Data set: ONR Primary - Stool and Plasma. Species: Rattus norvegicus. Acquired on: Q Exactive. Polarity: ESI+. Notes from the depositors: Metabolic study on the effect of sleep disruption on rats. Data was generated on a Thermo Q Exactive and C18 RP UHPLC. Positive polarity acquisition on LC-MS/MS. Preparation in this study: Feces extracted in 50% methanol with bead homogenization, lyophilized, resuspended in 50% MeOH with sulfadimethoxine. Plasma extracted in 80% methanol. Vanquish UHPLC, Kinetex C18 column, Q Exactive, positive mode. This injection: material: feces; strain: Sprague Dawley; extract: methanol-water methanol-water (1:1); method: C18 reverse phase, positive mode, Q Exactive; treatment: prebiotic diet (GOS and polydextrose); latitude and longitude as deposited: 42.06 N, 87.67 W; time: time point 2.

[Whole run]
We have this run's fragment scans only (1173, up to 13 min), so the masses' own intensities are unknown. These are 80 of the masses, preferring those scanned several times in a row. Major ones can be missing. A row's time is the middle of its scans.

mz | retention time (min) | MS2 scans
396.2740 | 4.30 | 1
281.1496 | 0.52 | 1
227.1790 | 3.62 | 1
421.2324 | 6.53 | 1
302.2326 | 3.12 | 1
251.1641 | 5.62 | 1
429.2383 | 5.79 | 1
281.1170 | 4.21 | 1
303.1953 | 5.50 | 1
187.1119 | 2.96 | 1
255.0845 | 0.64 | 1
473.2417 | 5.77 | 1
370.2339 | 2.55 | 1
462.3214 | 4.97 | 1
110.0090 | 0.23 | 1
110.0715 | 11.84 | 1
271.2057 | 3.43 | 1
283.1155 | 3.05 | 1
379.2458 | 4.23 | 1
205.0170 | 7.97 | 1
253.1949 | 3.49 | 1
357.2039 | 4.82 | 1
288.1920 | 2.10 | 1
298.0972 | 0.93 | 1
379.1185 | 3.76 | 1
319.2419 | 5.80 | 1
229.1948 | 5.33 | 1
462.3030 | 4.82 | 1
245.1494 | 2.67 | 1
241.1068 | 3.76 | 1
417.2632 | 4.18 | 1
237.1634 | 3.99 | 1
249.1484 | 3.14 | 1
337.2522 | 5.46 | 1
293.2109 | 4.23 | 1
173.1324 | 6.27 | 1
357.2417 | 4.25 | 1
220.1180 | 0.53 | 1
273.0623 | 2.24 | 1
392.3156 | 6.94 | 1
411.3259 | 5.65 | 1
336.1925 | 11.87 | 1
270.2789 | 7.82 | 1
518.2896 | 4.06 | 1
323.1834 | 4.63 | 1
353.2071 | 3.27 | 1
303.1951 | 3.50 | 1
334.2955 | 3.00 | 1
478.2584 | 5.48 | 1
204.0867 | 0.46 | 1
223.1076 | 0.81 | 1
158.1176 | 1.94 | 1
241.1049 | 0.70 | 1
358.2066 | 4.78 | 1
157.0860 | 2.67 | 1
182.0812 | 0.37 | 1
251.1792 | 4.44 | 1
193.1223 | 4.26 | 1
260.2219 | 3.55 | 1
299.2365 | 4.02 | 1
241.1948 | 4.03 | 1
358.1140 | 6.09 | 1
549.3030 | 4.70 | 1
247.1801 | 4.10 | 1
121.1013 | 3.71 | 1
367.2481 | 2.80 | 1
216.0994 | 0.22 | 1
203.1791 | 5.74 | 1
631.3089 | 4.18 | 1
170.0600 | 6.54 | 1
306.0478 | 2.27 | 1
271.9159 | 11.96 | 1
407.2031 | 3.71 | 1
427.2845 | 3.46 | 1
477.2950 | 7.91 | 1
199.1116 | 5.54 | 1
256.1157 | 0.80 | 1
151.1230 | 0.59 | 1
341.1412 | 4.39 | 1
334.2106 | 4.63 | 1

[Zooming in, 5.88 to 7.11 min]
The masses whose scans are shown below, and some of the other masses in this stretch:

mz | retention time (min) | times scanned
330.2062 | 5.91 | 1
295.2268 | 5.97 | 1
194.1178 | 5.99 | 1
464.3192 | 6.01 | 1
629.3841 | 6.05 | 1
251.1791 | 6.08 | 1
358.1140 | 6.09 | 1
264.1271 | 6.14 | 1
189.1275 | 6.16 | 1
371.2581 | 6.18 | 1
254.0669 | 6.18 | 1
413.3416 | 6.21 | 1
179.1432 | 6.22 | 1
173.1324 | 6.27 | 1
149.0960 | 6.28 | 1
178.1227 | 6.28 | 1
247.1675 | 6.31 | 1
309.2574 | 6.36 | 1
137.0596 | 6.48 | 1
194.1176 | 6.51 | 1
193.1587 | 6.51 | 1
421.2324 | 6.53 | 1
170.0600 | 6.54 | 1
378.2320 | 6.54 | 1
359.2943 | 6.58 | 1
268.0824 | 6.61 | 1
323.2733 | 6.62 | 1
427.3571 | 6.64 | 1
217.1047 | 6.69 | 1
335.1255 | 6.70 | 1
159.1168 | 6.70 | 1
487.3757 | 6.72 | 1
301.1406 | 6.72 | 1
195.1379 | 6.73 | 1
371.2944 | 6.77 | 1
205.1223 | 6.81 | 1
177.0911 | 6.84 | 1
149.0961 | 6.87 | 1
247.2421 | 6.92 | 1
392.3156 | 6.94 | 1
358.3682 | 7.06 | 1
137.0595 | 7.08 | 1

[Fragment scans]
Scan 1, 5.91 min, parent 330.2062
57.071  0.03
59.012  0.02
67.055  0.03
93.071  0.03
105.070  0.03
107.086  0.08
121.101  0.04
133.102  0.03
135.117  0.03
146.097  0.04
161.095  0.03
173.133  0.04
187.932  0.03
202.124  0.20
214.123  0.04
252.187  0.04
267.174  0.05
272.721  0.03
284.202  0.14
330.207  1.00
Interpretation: Likely formula C20H27NO3 ([M+H]+, ion C20H28NO3+). Estimated probability 0.71.
Peak assignments: 57.071 C4H9+; 59.012 C2H3O2+; 67.055 C5H7+; 93.071 C7H9+; 105.070 C8H9+; 107.086 C8H11+; 121.101 C9H13+; 133.102 C10H13+; 135.117 C10H15+; 146.097 C10H12N+; 161.095 C11H13O+; 173.133 C13H17+; 202.124 C13H16NO+; 214.123 C14H16NO+; 252.187 C19H24+•; 267.174 C19H23O+; 284.202 C19H26NO+; 330.207 C20H28NO3+ (precursor)

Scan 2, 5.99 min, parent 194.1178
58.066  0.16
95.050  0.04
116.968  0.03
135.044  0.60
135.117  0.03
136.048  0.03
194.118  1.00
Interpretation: Ion formula C11H16NO2+; adduct and structure open. Estimated probability 1.00.
Peak assignments: 58.066 C3H8N+; 95.050 C6H7O+; 135.044 C8H7O2+; 135.117 C10H15+; 194.118 C11H16NO2+ (precursor)

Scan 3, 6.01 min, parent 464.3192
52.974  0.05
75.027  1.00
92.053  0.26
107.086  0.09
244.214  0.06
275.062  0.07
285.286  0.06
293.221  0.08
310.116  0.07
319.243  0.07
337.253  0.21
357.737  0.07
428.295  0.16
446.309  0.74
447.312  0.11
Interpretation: Likely formula C27H45NO3S ([M+H]+, ion C27H46NO3S+). Estimated probability 0.90.
Ranked candidates for C27H45NO3S [M+H]+: CSCCNC(=O)CCC(C)C1CCC2C3C(=O)CC4CC(O)CCC4(C)C3CCC12C (in silico), p=0.15; something else, p=0.85
Peak assignments: 75.027 C3H7S+; 92.053 C3H10NS+; 107.086 C8H11+; 319.243 C24H31+; 337.253 C24H33O+; 446.309 C27H44NO2S+

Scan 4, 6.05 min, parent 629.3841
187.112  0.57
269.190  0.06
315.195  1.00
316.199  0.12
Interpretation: Ion formula C40H53O6+; adduct and structure open. Estimated probability 0.96.
Peak assignments: 187.112 C13H15O+; 269.190 C19H25O+; 315.195 C20H27O3+

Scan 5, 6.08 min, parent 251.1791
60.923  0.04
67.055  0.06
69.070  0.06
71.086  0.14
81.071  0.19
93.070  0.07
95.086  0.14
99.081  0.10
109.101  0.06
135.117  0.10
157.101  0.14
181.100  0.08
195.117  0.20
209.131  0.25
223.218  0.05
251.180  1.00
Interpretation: Ion formula C19H23+; adduct and structure open. Estimated probability 1.00.
Peak assignments: 67.055 C5H7+; 69.070 C5H9+; 71.086 C5H11+; 81.071 C6H9+; 93.070 C7H9+; 95.086 C7H11+; 109.101 C8H13+; 135.117 C10H15+; 157.101 C12H13+; 195.117 C15H15+; 251.180 C19H23+ (precursor)

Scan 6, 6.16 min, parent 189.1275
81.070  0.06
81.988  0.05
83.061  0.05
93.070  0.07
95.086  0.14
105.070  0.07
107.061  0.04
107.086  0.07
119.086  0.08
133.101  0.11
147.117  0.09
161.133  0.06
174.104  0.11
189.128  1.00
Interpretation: Ion formula C13H17O+; adduct and structure open. Estimated probability 0.99.
Peak assignments: 81.070 C6H9+; 93.070 C7H9+; 95.086 C7H11+; 105.070 C8H9+; 107.086 C8H11+; 119.086 C9H11+; 133.101 C10H13+; 147.117 C11H15+; 161.133 C12H17+; 174.104 C12H14O+•; 189.128 C13H17O+ (precursor)

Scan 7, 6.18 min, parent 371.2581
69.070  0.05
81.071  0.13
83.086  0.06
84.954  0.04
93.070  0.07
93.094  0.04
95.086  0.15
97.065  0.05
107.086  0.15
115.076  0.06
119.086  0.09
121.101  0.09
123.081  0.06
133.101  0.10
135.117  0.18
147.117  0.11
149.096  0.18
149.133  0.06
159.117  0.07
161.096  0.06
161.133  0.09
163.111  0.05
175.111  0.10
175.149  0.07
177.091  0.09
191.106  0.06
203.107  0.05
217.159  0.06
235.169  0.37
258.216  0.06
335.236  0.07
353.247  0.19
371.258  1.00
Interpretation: Ion formula C24H35O3+; adduct and structure open. Estimated probability 1.00.
Peak assignments: 69.070 C5H9+; 81.071 C6H9+; 83.086 C6H11+; 93.070 C7H9+; 95.086 C7H11+; 97.065 C6H9O+; 107.086 C8H11+; 115.076 C6H11O2+; 119.086 C9H11+; 121.101 C9H13+; 123.081 C8H11O+; 133.101 C10H13+; 135.117 C10H15+; 147.117 C11H15+; 149.096 C10H13O+; 149.133 C11H17+; 159.117 C12H15+; 161.096 C11H13O+; 161.133 C12H17+; 175.111 C12H15O+; 175.149 C13H19+; 177.091 C11H13O2+; 191.106 C12H15O2+; 203.107 C13H15O2+; 217.159 C15H21O+; 235.169 C15H23O2+; 353.247 C24H33O2+; 371.258 C24H35O3+ (precursor)

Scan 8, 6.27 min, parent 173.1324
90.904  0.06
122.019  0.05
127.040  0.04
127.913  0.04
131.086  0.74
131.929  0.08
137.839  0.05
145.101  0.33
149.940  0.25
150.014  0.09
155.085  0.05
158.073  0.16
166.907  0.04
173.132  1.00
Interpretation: Ion formula C13H17+; adduct and structure open. Estimated probability 1.00.
Ranked candidates: 1,4,4-trimethyl-2,3-dihydronaphthalen-1-ol, CC1(C)CCC(C)(O)c2ccccc21 as [M+H-H2O]+, p=0.17; 1,1,6-Trimethyl-1,2-dihydronaphthalene, Cc1ccc2c(c1)C=CCC2(C)C as [M+H]+, p=0.06; 2-(5,6,7,8-tetrahydronaphthalen-2-yl)propan-2-ol, CC(C)(O)c1ccc2c(c1)CCCC2 as [M+H-H2O]+, p=0.05; something else, p=0.72
Peak assignments: 131.086 C10H11+; 145.101 C11H13+; 173.132 C13H17+ (precursor)

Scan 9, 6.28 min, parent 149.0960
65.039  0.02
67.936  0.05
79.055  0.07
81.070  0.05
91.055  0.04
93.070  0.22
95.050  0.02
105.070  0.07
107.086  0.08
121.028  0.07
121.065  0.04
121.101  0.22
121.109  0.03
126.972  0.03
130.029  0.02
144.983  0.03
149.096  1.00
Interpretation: Ion formula C10H13O+; adduct and structure open. Estimated probability 1.00.
Peak assignments: 65.039 C5H5+; 79.055 C6H7+; 81.070 C6H9+; 91.055 C7H7+; 93.070 C7H9+; 95.050 C6H7O+; 105.070 C8H9+; 107.086 C8H11+; 121.065 C8H9O+; 121.101 C9H13+; 149.096 C10H13O+ (precursor)

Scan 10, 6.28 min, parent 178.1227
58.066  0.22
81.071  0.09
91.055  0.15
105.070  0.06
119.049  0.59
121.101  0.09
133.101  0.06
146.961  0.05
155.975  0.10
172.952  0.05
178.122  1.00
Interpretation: Ion formula C11H16NO+; adduct and structure open. Estimated probability 1.00.
Ranked candidates for C11H16NO [M]+: (3-formylphenyl)methyl-trimethylazanium, C[N+](C)(C)Cc1cccc(C=O)c1, p=0.34; (2-formylphenyl)methyl-trimethylazanium, C[N+](C)(C)Cc1ccccc1C=O, p=0.27; trimethyl(phenacyl)azanium, C[N+](C)(C)CC(=O)c1ccccc1, p=0.16; (4-formylphenyl)methyl-trimethylazanium, C[N+](C)(C)Cc1ccc(C=O)cc1, p=0.04; something else, p=0.19
Peak assignments: 58.066 C3H8N+; 81.071 C6H9+; 91.055 C7H7+; 105.070 C8H9+; 119.049 C8H7O+; 121.101 C9H13+; 133.101 C10H13+; 178.122 C11H16NO+ (precursor)

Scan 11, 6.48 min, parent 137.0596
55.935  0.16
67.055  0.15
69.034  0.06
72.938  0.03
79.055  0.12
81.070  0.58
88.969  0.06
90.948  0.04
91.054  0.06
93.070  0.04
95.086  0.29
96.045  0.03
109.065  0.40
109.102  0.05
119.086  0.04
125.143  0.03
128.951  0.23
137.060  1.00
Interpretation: Ion formula C8H9O2+; adduct and structure open. Estimated probability 1.00.
Ranked candidates for C8H8O2 [M+H]+: 2,5-Dimethyl-1,4-benzoquinone, CC1=CC(=O)C(C)=CC1=O, p=0.07; Phenylacetic acid, O=C(O)Cc1ccccc1, p=0.05; something else, p=0.88
Peak assignments: 67.055 C5H7+; 69.034 C4H5O+; 79.055 C6H7+; 81.070 C6H9+; 91.054 C7H7+; 93.070 C7H9+; 109.065 C7H9O+; 137.060 C8H9O2+ (precursor)

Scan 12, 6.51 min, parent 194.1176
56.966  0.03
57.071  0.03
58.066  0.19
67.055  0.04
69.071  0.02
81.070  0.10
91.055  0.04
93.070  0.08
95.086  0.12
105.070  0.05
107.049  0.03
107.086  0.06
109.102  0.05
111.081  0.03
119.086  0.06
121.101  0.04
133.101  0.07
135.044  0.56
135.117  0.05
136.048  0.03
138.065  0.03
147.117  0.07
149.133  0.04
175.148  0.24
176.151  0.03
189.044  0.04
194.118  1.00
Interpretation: Ion formula C11H16NO2+; adduct and structure open. Estimated probability 1.00.
Peak assignments: 57.071 C4H9+; 58.066 C3H8N+; 67.055 C5H7+; 69.071 C5H9+; 81.070 C6H9+; 91.055 C7H7+; 93.070 C7H9+; 95.086 C7H11+; 105.070 C8H9+; 107.049 C7H7O+; 107.086 C8H11+; 109.102 C8H13+; 111.081 C7H11O+; 119.086 C9H11+; 121.101 C9H13+; 133.101 C10H13+; 135.044 C8H7O2+; 135.117 C10H15+; 194.118 C11H16NO2+ (precursor)

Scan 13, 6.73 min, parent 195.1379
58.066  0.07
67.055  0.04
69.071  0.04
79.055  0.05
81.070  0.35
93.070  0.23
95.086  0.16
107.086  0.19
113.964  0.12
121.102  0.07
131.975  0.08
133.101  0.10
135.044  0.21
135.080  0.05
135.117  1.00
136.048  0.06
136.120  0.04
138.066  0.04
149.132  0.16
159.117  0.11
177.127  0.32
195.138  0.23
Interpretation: Ion formula C12H19O2+; adduct and structure open. Estimated probability 1.00. Likely class: Lactones.
Peak assignments: 67.055 C5H7+; 69.071 C5H9+; 79.055 C6H7+; 81.070 C6H9+; 93.070 C7H9+; 95.086 C7H11+; 107.086 C8H11+; 121.102 C9H13+; 133.101 C10H13+; 135.080 C9H11O+; 135.117 C10H15+; 149.132 C11H17+; 159.117 C12H15+; 177.127 C12H17O+; 195.138 C12H19O2+ (precursor)

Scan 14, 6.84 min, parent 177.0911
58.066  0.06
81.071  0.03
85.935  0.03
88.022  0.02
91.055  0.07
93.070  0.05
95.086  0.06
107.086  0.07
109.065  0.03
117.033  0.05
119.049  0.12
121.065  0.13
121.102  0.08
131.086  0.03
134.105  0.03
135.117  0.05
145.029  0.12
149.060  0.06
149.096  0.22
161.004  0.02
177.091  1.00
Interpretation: Ion formula C11H13O2+; adduct and structure open. Estimated probability 1.00.
Peak assignments: 81.071 C6H9+; 91.055 C7H7+; 93.070 C7H9+; 95.086 C7H11+; 107.086 C8H11+; 109.065 C7H9O+; 117.033 C8H5O+; 119.049 C8H7O+; 121.065 C8H9O+; 121.102 C9H13+; 131.086 C10H11+; 149.060 C9H9O2+; 149.096 C10H13O+; 177.091 C11H13O2+ (precursor)

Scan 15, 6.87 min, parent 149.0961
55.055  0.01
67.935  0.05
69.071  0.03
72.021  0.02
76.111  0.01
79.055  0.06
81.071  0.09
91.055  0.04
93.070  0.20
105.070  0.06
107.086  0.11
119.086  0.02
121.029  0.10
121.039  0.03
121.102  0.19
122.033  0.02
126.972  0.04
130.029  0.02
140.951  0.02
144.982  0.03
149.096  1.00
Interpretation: Ion formula C10H13O+; adduct and structure open. Estimated probability 1.00.
Peak assignments: 55.055 C4H7+; 69.071 C5H9+; 79.055 C6H7+; 81.071 C6H9+; 91.055 C7H7+; 93.070 C7H9+; 105.070 C8H9+; 107.086 C8H11+; 119.086 C9H11+; 121.102 C9H13+; 149.096 C10H13O+ (precursor)

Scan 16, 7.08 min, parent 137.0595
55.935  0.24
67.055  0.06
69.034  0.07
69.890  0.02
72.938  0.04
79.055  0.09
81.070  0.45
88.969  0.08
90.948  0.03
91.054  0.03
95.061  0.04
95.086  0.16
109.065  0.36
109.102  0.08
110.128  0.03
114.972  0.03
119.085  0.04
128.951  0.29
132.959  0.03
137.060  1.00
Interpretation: Ion formula C8H9O2+; adduct and structure open. Estimated probability 1.00.
Ranked candidates for C8H8O2 [M+H]+: 2,5-Dimethyl-1,4-benzoquinone, CC1=CC(=O)C(C)=CC1=O, p=0.07; Phenylacetic acid, O=C(O)Cc1ccccc1, p=0.05; something else, p=0.88
Peak assignments: 67.055 C5H7+; 69.034 C4H5O+; 79.055 C6H7+; 81.070 C6H9+; 91.054 C7H7+; 109.065 C7H9O+; 137.060 C8H9O2+ (precursor)

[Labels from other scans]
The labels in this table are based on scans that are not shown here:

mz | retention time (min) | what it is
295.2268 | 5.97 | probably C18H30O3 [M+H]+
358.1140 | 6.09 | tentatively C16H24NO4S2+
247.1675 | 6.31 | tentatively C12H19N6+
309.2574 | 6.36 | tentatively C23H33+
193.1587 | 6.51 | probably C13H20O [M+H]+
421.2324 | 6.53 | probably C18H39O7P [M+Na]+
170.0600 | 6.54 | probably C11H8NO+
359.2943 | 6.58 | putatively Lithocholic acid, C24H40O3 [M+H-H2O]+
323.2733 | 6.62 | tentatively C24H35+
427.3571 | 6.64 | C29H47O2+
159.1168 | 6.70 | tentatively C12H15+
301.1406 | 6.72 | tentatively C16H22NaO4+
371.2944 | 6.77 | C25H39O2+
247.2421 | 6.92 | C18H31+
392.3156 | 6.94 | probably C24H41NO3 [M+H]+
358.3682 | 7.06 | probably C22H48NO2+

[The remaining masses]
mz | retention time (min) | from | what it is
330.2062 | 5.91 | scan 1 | probably C20H27NO3 [M+H]+
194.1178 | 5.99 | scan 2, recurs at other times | C11H16NO2+ (perhaps background, or a peak's tail)
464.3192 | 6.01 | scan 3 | probably C27H45NO3S [M+H]+
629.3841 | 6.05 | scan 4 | C40H53O6+
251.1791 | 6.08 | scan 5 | C19H23+
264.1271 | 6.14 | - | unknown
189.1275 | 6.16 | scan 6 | C13H17O+
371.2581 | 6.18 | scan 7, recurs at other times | C24H35O3+ (perhaps background, or a peak's tail)
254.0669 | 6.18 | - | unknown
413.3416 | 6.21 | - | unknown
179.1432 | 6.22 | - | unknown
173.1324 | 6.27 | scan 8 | C13H17+
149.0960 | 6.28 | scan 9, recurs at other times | C10H13O+ (perhaps background, or a peak's tail)
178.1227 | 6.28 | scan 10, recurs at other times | C11H16NO+ (perhaps background, or a peak's tail)
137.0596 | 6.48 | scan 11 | C8H9O2+
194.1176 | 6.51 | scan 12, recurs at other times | C11H16NO2+ (perhaps background, or a peak's tail)
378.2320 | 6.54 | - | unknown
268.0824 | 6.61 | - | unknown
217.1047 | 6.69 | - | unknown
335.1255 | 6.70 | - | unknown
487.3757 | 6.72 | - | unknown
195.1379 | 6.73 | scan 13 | C12H19O2+
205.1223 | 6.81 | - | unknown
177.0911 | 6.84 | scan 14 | C11H13O2+
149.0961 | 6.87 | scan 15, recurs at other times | C10H13O+ (perhaps background, or a peak's tail)
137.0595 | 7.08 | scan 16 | C8H9O2+